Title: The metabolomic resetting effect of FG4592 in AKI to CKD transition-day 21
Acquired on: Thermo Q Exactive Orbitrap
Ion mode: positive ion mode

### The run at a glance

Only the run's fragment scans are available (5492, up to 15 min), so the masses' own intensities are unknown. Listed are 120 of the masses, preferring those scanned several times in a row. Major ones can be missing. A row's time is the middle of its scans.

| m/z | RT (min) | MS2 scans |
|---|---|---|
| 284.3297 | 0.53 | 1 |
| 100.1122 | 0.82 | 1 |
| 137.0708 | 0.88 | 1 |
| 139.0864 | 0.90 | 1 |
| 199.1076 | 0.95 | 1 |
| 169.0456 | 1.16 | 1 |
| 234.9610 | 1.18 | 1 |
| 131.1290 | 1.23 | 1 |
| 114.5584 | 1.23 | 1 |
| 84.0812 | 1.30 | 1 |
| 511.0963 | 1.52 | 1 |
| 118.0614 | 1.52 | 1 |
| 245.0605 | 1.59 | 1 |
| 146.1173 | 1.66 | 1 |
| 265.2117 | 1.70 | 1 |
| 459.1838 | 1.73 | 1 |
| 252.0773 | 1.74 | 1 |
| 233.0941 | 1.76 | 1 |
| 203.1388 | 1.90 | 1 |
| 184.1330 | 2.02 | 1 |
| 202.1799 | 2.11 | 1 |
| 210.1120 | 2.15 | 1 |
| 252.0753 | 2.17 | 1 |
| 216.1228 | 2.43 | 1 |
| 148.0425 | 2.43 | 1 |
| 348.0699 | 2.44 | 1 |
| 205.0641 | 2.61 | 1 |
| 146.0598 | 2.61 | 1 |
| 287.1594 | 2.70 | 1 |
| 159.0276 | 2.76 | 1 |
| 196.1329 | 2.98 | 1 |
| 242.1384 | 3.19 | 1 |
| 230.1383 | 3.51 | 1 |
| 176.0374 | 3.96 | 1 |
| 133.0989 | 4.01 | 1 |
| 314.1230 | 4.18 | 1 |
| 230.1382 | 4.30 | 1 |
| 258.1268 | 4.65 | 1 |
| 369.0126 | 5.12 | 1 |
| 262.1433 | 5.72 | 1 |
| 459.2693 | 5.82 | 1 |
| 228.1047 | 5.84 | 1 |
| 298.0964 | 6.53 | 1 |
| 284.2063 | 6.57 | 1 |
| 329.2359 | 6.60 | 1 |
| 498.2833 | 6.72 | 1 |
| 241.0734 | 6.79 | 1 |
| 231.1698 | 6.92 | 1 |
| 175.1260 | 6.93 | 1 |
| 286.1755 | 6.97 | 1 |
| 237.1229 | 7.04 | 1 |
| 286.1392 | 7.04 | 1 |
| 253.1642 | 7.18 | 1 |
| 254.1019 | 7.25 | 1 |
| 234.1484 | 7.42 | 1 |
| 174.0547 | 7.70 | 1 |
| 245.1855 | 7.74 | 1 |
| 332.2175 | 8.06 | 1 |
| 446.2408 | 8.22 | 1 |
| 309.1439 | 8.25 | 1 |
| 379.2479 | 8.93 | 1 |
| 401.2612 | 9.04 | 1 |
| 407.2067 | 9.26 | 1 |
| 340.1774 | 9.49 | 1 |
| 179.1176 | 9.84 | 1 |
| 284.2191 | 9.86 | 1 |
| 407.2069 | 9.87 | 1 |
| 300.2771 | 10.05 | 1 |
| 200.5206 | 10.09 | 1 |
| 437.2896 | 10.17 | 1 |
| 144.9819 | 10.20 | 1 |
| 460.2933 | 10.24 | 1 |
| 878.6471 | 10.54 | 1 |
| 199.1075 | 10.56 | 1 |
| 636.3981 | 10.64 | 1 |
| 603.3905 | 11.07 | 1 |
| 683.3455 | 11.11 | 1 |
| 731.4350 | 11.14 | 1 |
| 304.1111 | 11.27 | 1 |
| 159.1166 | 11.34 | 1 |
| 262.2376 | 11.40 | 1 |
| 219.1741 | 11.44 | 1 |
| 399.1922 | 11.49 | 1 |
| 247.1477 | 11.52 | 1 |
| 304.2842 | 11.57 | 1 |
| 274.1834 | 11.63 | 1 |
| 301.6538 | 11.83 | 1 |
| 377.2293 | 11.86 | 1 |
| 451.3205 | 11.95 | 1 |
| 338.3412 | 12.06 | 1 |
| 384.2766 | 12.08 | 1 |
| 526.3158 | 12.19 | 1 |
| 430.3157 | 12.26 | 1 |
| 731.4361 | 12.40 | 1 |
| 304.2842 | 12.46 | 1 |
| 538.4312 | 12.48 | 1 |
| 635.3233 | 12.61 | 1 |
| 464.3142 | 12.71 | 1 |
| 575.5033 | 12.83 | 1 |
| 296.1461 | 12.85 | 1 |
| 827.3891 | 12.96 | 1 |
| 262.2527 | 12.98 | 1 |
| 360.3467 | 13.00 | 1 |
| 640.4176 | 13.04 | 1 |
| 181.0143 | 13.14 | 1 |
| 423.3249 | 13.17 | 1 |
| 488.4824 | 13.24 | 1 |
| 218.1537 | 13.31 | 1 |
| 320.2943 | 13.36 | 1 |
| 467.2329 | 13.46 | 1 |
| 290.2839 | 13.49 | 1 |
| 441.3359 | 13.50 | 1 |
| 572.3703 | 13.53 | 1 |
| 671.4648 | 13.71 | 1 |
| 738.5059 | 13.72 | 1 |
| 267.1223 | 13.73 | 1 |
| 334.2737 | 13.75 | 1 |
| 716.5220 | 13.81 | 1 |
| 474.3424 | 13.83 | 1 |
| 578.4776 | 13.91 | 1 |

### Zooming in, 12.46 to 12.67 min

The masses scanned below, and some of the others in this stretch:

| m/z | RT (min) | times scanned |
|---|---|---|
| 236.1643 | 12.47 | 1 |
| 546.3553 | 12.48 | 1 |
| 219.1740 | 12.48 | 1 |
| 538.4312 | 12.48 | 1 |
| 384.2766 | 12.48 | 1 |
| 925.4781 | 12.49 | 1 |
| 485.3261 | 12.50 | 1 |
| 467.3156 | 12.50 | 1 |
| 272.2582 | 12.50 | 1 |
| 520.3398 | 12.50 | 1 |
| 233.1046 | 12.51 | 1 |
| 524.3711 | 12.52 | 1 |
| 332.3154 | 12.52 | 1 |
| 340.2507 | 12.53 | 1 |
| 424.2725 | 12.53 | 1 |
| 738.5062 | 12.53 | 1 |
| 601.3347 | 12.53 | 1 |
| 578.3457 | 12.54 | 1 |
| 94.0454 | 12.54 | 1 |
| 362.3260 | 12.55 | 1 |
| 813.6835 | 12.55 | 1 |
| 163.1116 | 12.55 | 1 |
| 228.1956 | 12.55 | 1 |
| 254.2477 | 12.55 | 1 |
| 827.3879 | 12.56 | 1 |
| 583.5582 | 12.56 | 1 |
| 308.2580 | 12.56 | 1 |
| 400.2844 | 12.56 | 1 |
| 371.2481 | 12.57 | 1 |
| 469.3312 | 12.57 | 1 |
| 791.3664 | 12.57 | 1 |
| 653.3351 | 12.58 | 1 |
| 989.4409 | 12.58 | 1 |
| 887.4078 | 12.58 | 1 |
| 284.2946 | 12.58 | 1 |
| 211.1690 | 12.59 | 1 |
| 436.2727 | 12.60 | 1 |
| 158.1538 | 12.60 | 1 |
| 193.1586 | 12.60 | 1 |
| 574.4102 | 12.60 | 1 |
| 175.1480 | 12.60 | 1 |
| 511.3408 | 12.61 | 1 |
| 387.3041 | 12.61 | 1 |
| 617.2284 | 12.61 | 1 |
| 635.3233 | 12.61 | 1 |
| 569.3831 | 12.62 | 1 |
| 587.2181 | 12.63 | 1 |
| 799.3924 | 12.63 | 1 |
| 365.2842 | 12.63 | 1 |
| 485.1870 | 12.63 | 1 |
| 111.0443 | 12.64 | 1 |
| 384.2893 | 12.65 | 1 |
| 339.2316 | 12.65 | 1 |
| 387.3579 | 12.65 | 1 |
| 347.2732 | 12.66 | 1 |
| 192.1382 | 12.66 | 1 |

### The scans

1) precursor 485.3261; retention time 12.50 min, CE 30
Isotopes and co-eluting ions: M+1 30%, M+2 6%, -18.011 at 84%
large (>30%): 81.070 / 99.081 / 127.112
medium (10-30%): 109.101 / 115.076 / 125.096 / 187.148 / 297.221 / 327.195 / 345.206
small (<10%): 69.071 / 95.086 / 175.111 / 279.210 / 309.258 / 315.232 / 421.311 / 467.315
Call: The ion is C30H45O5+.
Peak assignments: 467.315 C30H43O4+ (loss of H2O); 421.311 C29H41O2+ (loss of CH2O2 + H2O); 345.206 C21H29O4+; 315.232 C21H31O2+; 309.258 C23H33+; 297.221 C21H29O+; 187.148 C14H19+; 175.111 C12H15O+; 127.112 C8H15O+; 125.096 C8H13O+; 115.076 C6H11O2+; 109.101 C8H13+; 99.081 C6H11O+; 95.086 C7H11+; 81.070 C6H9+; 69.071 C5H9+

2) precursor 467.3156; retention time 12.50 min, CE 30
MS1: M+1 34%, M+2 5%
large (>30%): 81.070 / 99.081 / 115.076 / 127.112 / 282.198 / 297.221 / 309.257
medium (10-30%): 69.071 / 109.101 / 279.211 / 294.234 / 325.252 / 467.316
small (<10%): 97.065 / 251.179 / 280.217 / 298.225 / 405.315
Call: Ion formula probably C30H43O4+.
Peak assignments: 467.316 C30H43O4+ precursor; 405.315 C29H41O+ (loss of CH2O3); 325.252 C23H33O+; 309.257 C23H33+; 297.221 C21H29O+; 294.234 C22H30+•; 282.198 C20H26O+•; 279.211 C21H27+; 251.179 C19H23+; 127.112 C8H15O+; 115.076 C6H11O2+; 109.101 C8H13+; 99.081 C6H11O+; 97.065 C6H9O+; 81.070 C6H9+; 69.071 C5H9+

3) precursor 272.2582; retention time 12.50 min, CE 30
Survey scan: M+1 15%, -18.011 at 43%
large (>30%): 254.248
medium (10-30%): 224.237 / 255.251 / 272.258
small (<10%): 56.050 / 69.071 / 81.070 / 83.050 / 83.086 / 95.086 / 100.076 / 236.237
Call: Level 3: related to the [M+H]+ ion of 1-(hydroxyamino)pentadecan-2-ol, CCCCCCCCCCCCCC(O)CNO, with +C (+12.0000 Da). Ion C16H34NO2+, neutral C16H33NO2. The formula is firmer than the structure.
Peak assignments: 272.258 C16H34NO2+ precursor; 254.248 C16H32NO+ (loss of H2O); 236.237 C16H30N+ (loss of 2 H2O); 224.237 C15H30N+ (loss of CH4O2); 95.086 C7H11+; 83.086 C6H11+; 81.070 C6H9+; 69.071 C5H9+; 56.050 C3H6N+

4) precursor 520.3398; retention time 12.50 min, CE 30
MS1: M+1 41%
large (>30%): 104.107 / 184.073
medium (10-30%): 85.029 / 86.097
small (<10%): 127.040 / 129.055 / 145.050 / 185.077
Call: [M+H]+ of LPC 18:2, C26H50NO7P (rule-based lipid annotation).
Peak assignments: 184.073 C5H15NO4P+; 145.050 C6H9O4+; 129.055 C6H9O3+; 127.040 C6H7O3+; 104.107 C5H14NO+; 86.097 C5H12N+; 85.029 C4H5O2+

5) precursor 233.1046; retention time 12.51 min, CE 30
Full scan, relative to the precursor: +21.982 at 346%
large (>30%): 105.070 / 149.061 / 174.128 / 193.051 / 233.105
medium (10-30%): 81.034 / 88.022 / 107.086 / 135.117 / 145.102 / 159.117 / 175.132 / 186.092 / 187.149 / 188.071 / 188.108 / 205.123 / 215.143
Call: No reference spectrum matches. No confident formula. Low-mass fragments fit 159.117 C12H15+, 107.086 C8H11+, 105.070 C8H9+, 81.034 C5H5O+.

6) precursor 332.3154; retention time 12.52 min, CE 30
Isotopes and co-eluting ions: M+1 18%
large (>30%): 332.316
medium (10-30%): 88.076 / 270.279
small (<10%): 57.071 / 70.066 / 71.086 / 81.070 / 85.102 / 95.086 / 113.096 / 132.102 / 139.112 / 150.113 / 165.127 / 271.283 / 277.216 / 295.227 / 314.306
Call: The ion is C19H42NO3+.
Peak assignments: 332.316 C19H42NO3+ precursor; 314.306 C19H40NO2+ (loss of H2O); 270.279 C17H36NO+ (loss of C2H6O2); 165.127 C11H17O+; 150.113 C6H16NO3+; 139.112 C9H15O+; 132.102 C6H14NO2+; 113.096 C7H13O+; 95.086 C7H11+; 88.076 C4H10NO+; 85.102 C6H13+; 81.070 C6H9+; 71.086 C5H11+; 70.066 C4H8N+; 57.071 C4H9+

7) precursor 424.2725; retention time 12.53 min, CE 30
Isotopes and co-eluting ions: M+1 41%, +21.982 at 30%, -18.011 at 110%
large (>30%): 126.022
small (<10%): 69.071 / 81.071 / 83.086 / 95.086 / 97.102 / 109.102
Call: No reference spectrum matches. Ranked ion formulas (unconfirmed): C20H42NO6S+, score 0.31. Low-mass fragments fit 97.102 C7H13+, 95.086 C7H11+, 83.086 C6H11+, 81.071 C6H9+, 69.071 C5H9+.

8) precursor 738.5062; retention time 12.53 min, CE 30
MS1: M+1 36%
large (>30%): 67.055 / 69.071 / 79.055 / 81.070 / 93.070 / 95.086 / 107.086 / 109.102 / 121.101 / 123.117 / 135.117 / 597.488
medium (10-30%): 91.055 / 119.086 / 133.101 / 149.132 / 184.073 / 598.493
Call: The ion is C41H73NO8P+. Likely class: Glycerophospholipids.
Peak assignments: 184.073 C5H15NO4P+; 149.132 C11H17+; 135.117 C10H15+; 133.101 C10H13+; 123.117 C9H15+; 121.101 C9H13+; 119.086 C9H11+; 109.102 C8H13+; 107.086 C8H11+; 95.086 C7H11+; 93.070 C7H9+; 91.055 C7H7+; 81.070 C6H9+; 79.055 C6H7+; 69.071 C5H9+; 67.055 C5H7+

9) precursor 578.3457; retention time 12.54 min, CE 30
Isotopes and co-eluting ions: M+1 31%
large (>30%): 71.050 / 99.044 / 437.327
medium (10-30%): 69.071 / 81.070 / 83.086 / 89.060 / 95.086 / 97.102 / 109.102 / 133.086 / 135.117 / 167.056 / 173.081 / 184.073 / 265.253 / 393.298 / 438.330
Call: The ion is C28H53NO9P+. Likely class: Glycerophospholipids.
Peak assignments: 437.327 C26H45O5+; 265.253 C18H33O+; 184.073 C5H15NO4P+; 173.081 C8H13O4+; 167.056 C5H11O6+; 135.117 C10H15+; 133.086 C6H13O3+; 109.102 C8H13+; 99.044 C5H7O2+; 97.102 C7H13+; 95.086 C7H11+; 89.060 C4H9O2+; 83.086 C6H11+; 81.070 C6H9+; 71.050 C4H7O+; 69.071 C5H9+

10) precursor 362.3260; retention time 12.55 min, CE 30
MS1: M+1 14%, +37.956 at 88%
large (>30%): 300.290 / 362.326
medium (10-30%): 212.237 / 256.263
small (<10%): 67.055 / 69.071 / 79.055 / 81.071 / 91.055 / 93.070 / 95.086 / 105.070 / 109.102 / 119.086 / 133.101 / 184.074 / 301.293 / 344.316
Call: Ion formula probably C20H44NO4+. This ion alone may not settle the call.
Peak assignments: 362.326 C20H44NO4+ precursor; 344.316 C20H42NO3+ (loss of H2O); 300.290 C18H38NO2+ (loss of C2H6O2); 256.263 C16H34NO+; 212.237 C14H30N+; 133.101 C10H13+; 119.086 C9H11+; 109.102 C8H13+; 105.070 C8H9+; 95.086 C7H11+; 93.070 C7H9+; 91.055 C7H7+; 81.071 C6H9+; 79.055 C6H7+; 69.071 C5H9+; 67.055 C5H7+

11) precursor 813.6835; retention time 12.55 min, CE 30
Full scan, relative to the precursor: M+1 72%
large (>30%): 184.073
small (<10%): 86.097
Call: Level 3: SM 42:2;O2 | C47H93N2O6P | [M+H]+.
Peak assignments: 184.073 C5H15NO4P+; 86.097 C5H12N+

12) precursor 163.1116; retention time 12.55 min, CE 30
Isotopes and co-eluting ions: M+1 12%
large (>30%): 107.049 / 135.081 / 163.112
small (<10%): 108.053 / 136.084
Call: The ion is C11H15O+.
Peak assignments: 163.112 C11H15O+ precursor; 135.081 C9H11O+ (loss of C2H4); 107.049 C7H7O+ (loss of C4H8)

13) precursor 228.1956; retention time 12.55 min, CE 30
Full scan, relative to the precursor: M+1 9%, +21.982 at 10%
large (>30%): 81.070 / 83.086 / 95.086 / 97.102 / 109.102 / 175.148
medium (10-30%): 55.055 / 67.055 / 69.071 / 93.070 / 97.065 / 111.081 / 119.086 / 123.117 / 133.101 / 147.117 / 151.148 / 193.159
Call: The ion is C13H26NO2+. Likely class: Fatty Acyls.
Peak assignments: 193.159 C13H21O+ (loss of H2O + NH3); 175.148 C13H19+ (loss of 2 H2O + NH3); 151.148 C11H19+ (loss of C2H7NO2); 147.117 C11H15+; 133.101 C10H13+; 123.117 C9H15+; 119.086 C9H11+; 111.081 C7H11O+; 109.102 C8H13+; 97.102 C7H13+; 97.065 C6H9O+; 95.086 C7H11+; 93.070 C7H9+; 83.086 C6H11+; 81.070 C6H9+; 69.071 C5H9+; 67.055 C5H7+; 55.055 C4H7+

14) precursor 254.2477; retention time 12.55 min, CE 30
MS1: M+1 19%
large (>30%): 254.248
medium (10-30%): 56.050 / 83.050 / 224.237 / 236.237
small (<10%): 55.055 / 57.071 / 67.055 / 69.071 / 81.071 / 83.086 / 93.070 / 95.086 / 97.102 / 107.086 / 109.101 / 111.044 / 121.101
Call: Comes out with scan 3, and together they fit one molecule, C16H33NO2, as [M+H]+ there and [M+H-H2O]+ here. That would make the ion C16H32NO+.
Peak assignments: 254.248 C16H32NO+ precursor; 236.237 C16H30N+ (loss of H2O); 224.237 C15H30N+ (loss of CH2O); 121.101 C9H13+; 109.101 C8H13+; 107.086 C8H11+; 97.102 C7H13+; 95.086 C7H11+; 93.070 C7H9+; 83.086 C6H11+; 83.050 C5H7O+; 81.071 C6H9+; 69.071 C5H9+; 67.055 C5H7+; 57.071 C4H9+; 56.050 C3H6N+; 55.055 C4H7+

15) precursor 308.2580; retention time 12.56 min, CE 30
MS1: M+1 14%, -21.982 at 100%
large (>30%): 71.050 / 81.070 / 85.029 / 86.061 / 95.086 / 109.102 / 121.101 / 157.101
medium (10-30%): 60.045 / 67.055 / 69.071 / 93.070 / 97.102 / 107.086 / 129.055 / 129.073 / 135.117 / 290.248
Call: The ion is C19H34NO2+.
Peak assignments: 290.248 C19H32NO+ (loss of H2O); 157.101 C12H13+; 135.117 C10H15+; 121.101 C9H13+; 109.102 C8H13+; 107.086 C8H11+; 97.102 C7H13+; 95.086 C7H11+; 93.070 C7H9+; 86.061 C4H8NO+; 85.029 C4H5O2+; 81.070 C6H9+; 71.050 C4H7O+; 69.071 C5H9+; 67.055 C5H7+; 60.045 C2H6NO+

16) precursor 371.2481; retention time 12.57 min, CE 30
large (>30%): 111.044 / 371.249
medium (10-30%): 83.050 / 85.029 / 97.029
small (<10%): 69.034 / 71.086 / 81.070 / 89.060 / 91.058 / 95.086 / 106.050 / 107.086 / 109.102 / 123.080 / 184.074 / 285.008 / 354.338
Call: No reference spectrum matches. No confident formula. Low-mass fragments fit 111.044 C6H7O2+, 109.102 C8H13+, 107.086 C8H11+, 106.050 C3H8NO3+, 97.029 C5H5O2+, 95.086 C7H11+, 89.060 C4H9O2+, 85.029 C4H5O2+, 83.050 C5H7O+, 81.070 C6H9+, 71.086 C5H11+, 69.034 C4H5O+.

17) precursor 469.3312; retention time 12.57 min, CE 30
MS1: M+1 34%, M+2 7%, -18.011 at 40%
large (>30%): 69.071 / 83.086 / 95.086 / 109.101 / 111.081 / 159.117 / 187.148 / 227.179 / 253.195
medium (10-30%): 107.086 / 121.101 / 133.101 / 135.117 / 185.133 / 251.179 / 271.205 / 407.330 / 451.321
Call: The ion is C30H45O4+.
Peak assignments: 451.321 C30H43O3+ (loss of H2O); 253.195 C19H25+; 251.179 C19H23+; 227.179 C17H23+; 187.148 C14H19+; 185.133 C14H17+; 159.117 C12H15+; 135.117 C10H15+; 133.101 C10H13+; 121.101 C9H13+; 111.081 C7H11O+; 109.101 C8H13+; 107.086 C8H11+; 95.086 C7H11+; 83.086 C6H11+; 69.071 C5H9+

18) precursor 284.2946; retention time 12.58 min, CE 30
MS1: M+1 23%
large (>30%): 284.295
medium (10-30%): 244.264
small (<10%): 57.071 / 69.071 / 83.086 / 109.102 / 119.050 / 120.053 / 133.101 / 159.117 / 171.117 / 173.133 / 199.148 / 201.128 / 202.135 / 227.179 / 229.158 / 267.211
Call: Ion formula probably C18H38NO+.

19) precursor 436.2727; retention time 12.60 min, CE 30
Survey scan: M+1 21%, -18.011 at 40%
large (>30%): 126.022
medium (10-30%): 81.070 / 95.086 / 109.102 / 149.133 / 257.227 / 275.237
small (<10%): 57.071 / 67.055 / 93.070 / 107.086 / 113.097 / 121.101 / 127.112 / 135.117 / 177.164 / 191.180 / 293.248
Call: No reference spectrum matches. Ranked ion formulas (unconfirmed): C21H42NO6S+, score 0.76. Assuming C21H42NO6S+: fragments: 293.248 C19H33O2+, 275.237 C19H31O+, 257.227 C19H29+, 191.180 C14H23+, 177.164 C13H21+, 149.133 C11H17+, 135.117 C10H15+, 127.112 C8H15O+, 126.022 C2H8NO3S+, 121.101 C9H13+, 113.097 C7H13O+, 109.102 C8H13+, 107.086 C8H11+, 95.086 C7H11+, 93.070 C7H9+, 81.070 C6H9+, 67.055 C5H7+, 57.071 C4H9+.

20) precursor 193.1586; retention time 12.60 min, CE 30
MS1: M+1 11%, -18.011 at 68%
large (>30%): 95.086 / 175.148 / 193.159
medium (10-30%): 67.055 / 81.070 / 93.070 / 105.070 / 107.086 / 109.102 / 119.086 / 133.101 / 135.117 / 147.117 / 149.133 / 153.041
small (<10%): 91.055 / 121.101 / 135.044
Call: The ion is C13H21O+. May be an in-source fragment.
Peak assignments: 193.159 C13H21O+ precursor; 175.148 C13H19+ (loss of H2O); 149.133 C11H17+ (loss of C2H4O); 147.117 C11H15+ (loss of C2H6O); 135.117 C10H15+ (loss of C3H6O); 133.101 C10H13+ (loss of C3H8O); 121.101 C9H13+ (loss of C4H8O); 119.086 C9H11+ (loss of C4H10O); 109.102 C8H13+ (loss of C5H8O); 107.086 C8H11+ (loss of C5H10O); 105.070 C8H9+ (loss of C5H12O); 95.086 C7H11+ (loss of C6H10O); 93.070 C7H9+; 91.055 C7H7+; 81.070 C6H9+; 67.055 C5H7+

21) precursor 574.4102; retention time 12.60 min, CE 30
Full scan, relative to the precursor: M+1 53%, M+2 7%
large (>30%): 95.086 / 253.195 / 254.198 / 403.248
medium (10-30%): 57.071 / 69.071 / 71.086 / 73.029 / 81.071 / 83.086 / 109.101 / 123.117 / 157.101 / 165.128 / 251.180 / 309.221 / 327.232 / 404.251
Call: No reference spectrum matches. No confident formula. Low-mass fragments fit 165.128 C11H17O+, 157.101 C12H13+, 123.117 C9H15+, 109.101 C8H13+, 95.086 C7H11+, 83.086 C6H11+, 81.071 C6H9+, 73.029 C3H5O2+, 71.086 C5H11+, 69.071 C5H9+.

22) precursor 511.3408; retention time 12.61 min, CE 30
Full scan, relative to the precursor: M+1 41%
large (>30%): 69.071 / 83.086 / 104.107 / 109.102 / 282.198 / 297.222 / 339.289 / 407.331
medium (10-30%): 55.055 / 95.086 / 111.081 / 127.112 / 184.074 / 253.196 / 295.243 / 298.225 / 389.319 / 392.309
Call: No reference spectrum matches. No confident formula. Low-mass fragments fit 127.112 C8H15O+, 111.081 C7H11O+, 109.102 C8H13+, 104.107 C5H14NO+, 95.086 C7H11+, 83.086 C6H11+, 69.071 C5H9+.

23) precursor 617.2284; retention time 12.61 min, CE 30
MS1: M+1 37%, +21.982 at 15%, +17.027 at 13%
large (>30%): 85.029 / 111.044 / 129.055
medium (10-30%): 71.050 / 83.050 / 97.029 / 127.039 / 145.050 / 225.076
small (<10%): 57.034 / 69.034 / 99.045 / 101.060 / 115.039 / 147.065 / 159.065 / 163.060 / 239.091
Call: The ion is C24H41O18+.
Peak assignments: 239.091 C12H15O5+; 225.076 C11H13O5+; 163.060 C6H11O5+; 159.065 C7H11O4+; 147.065 C6H11O4+; 145.050 C6H9O4+; 129.055 C6H9O3+; 127.039 C6H7O3+; 115.039 C5H7O3+; 111.044 C6H7O2+; 101.060 C5H9O2+; 99.045 C5H7O2+; 97.029 C5H5O2+; 85.029 C4H5O2+; 83.050 C5H7O+; 71.050 C4H7O+; 69.034 C4H5O+; 57.034 C3H5O+

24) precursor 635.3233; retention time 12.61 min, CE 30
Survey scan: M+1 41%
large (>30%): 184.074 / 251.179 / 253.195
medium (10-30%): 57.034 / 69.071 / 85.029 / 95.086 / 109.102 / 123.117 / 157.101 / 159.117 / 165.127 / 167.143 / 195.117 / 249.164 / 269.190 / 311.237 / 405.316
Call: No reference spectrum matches. Ranked ion formulas (unconfirmed): C36H48N2O6P+, score 0.09. Low-mass fragments fit 167.143 C11H19O+, 159.117 C12H15+, 157.101 C12H13+, 123.117 C9H15+, 109.102 C8H13+, 95.086 C7H11+, 85.029 C4H5O2+, 69.071 C5H9+.

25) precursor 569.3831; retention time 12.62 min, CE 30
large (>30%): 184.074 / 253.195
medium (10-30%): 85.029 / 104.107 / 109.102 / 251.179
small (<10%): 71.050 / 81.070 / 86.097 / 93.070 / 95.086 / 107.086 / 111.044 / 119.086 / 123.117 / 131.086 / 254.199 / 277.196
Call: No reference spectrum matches. No confident formula. Low-mass fragments fit 123.117 C9H15+, 109.102 C8H13+, 107.086 C8H11+, 104.107 C5H14NO+, 95.086 C7H11+, 86.097 C5H12N+, 85.029 C4H5O2+, 81.070 C6H9+, 71.050 C4H7O+.

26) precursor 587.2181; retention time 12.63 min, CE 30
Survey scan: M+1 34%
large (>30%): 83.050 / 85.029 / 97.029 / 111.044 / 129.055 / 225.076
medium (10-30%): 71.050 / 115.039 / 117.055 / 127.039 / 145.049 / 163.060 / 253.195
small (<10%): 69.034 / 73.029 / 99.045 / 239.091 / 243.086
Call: Ion formula probably C23H39O17+.
Peak assignments: 253.195 C19H25+; 243.086 C11H15O6+; 239.091 C12H15O5+; 225.076 C11H13O5+; 163.060 C6H11O5+; 145.049 C6H9O4+; 129.055 C6H9O3+; 127.039 C6H7O3+; 117.055 C5H9O3+; 115.039 C5H7O3+; 111.044 C6H7O2+; 99.045 C5H7O2+; 97.029 C5H5O2+; 85.029 C4H5O2+; 83.050 C5H7O+; 73.029 C3H5O2+; 71.050 C4H7O+; 69.034 C4H5O+

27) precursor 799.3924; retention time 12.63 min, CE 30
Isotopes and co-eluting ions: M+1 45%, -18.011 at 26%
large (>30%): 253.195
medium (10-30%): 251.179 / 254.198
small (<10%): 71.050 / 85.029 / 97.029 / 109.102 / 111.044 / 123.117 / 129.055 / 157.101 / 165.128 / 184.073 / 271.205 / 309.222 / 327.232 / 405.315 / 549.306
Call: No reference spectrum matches. No confident formula. Low-mass fragments fit 165.128 C11H17O+, 157.101 C12H13+, 123.117 C9H15+, 111.044 C6H7O2+, 97.029 C5H5O2+, 85.029 C4H5O2+, 71.050 C4H7O+.

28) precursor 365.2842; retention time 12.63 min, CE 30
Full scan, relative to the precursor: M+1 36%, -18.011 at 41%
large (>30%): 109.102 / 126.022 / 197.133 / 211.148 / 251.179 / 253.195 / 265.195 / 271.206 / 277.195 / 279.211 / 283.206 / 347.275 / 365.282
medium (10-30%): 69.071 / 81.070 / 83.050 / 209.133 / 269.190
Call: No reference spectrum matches. No confident formula. Precursor loses H2O to 347.275. Low-mass fragments fit 109.102 C8H13+, 83.050 C5H7O+, 81.070 C6H9+, 69.071 C5H9+.

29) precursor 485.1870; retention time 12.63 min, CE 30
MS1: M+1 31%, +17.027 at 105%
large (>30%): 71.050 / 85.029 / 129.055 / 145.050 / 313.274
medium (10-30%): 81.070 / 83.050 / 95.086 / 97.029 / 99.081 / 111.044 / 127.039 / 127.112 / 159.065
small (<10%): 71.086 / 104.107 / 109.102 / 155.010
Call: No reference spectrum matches. No confident formula. Low-mass fragments fit 159.065 C7H11O4+, 145.050 C6H9O4+, 129.055 C6H9O3+, 127.112 C8H15O+, 127.039 C6H7O3+, 111.044 C6H7O2+, 109.102 C8H13+, 104.107 C5H14NO+, 99.081 C6H11O+, 97.029 C5H5O2+, 95.086 C7H11+, 85.029 C4H5O2+, 83.050 C5H7O+, 81.070 C6H9+, 71.086 C5H11+, 71.050 C4H7O+.

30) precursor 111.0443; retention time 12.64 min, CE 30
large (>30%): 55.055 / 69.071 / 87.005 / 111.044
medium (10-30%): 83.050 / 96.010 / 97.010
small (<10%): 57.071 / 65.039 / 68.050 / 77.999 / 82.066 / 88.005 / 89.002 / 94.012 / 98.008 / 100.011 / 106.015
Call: C6H7O2+; most likely C6H6O2 as [M+H]+. No structure assigned. The spectrum may be mixed.

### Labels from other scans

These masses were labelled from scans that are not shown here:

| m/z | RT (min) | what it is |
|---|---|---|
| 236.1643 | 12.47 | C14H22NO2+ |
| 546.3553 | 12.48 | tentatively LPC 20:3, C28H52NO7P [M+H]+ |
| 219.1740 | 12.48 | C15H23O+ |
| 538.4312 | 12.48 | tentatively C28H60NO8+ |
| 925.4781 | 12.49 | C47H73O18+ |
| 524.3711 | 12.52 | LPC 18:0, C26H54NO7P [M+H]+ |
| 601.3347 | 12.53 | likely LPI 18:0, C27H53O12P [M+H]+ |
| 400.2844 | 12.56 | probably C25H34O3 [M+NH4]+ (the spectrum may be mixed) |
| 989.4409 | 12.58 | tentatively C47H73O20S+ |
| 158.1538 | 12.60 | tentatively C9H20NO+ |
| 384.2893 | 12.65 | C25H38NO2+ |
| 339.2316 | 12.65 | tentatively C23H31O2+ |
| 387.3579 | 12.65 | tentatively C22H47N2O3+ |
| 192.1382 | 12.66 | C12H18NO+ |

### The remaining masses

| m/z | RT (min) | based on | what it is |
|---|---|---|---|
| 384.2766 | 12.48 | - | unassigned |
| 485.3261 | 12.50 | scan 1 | C30H45O5+ |
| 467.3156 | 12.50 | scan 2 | tentatively C30H43O4+ |
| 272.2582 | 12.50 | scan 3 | probably C16H33NO2 [M+H]+ |
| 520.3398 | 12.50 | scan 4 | LPC 18:2, C26H50NO7P [M+H]+ |
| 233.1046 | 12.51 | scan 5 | unassigned |
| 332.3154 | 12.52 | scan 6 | C19H42NO3+ |
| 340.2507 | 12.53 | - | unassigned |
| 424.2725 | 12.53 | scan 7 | unassigned |
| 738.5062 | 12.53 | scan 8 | C41H73NO8P+ |
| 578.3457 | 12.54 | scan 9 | C28H53NO9P+ |
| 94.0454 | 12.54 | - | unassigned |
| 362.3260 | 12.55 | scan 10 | tentatively C20H44NO4+ |
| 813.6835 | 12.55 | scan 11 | SM 42:2;O2, C47H93N2O6P [M+H]+ |
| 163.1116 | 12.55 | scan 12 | C11H15O+ |
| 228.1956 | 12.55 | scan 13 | C13H26NO2+ |
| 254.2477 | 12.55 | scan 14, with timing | probably [M+H-H2O]+ of the molecule that gives 272.2582 (C16H33NO2) |
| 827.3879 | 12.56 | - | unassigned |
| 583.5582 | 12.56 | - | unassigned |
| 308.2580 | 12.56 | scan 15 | C19H34NO2+ |
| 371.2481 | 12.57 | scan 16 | unassigned |
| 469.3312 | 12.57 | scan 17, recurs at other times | C30H45O4+ (perhaps background, or a peak's tail) |
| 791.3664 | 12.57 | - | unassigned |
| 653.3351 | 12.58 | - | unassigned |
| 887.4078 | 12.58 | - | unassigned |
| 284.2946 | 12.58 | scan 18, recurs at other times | tentatively C18H38NO+ (perhaps background, or a peak's tail) |
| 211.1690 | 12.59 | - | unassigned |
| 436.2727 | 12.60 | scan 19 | unassigned |
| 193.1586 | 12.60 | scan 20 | C13H21O+ |
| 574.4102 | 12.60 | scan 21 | unassigned |
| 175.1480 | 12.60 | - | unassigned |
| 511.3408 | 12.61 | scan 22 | unassigned |
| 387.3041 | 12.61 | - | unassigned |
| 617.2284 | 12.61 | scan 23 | C24H41O18+ |
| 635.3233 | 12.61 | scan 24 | unassigned |
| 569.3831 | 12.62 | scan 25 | unassigned |
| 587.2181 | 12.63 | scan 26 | tentatively C23H39O17+ |
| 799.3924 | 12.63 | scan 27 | unassigned |
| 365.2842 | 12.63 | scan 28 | unassigned |
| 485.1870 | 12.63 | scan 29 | unassigned |
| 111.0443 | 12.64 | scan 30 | probably C6H6O2 [M+H]+ (the spectrum may be mixed) |
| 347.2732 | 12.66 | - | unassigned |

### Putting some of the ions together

- At 12.50 min, 2 masses probably come from one molecule, C16H33NO2: 272.2582 [M+H]+ and 254.2477 [M+H-H2O]+.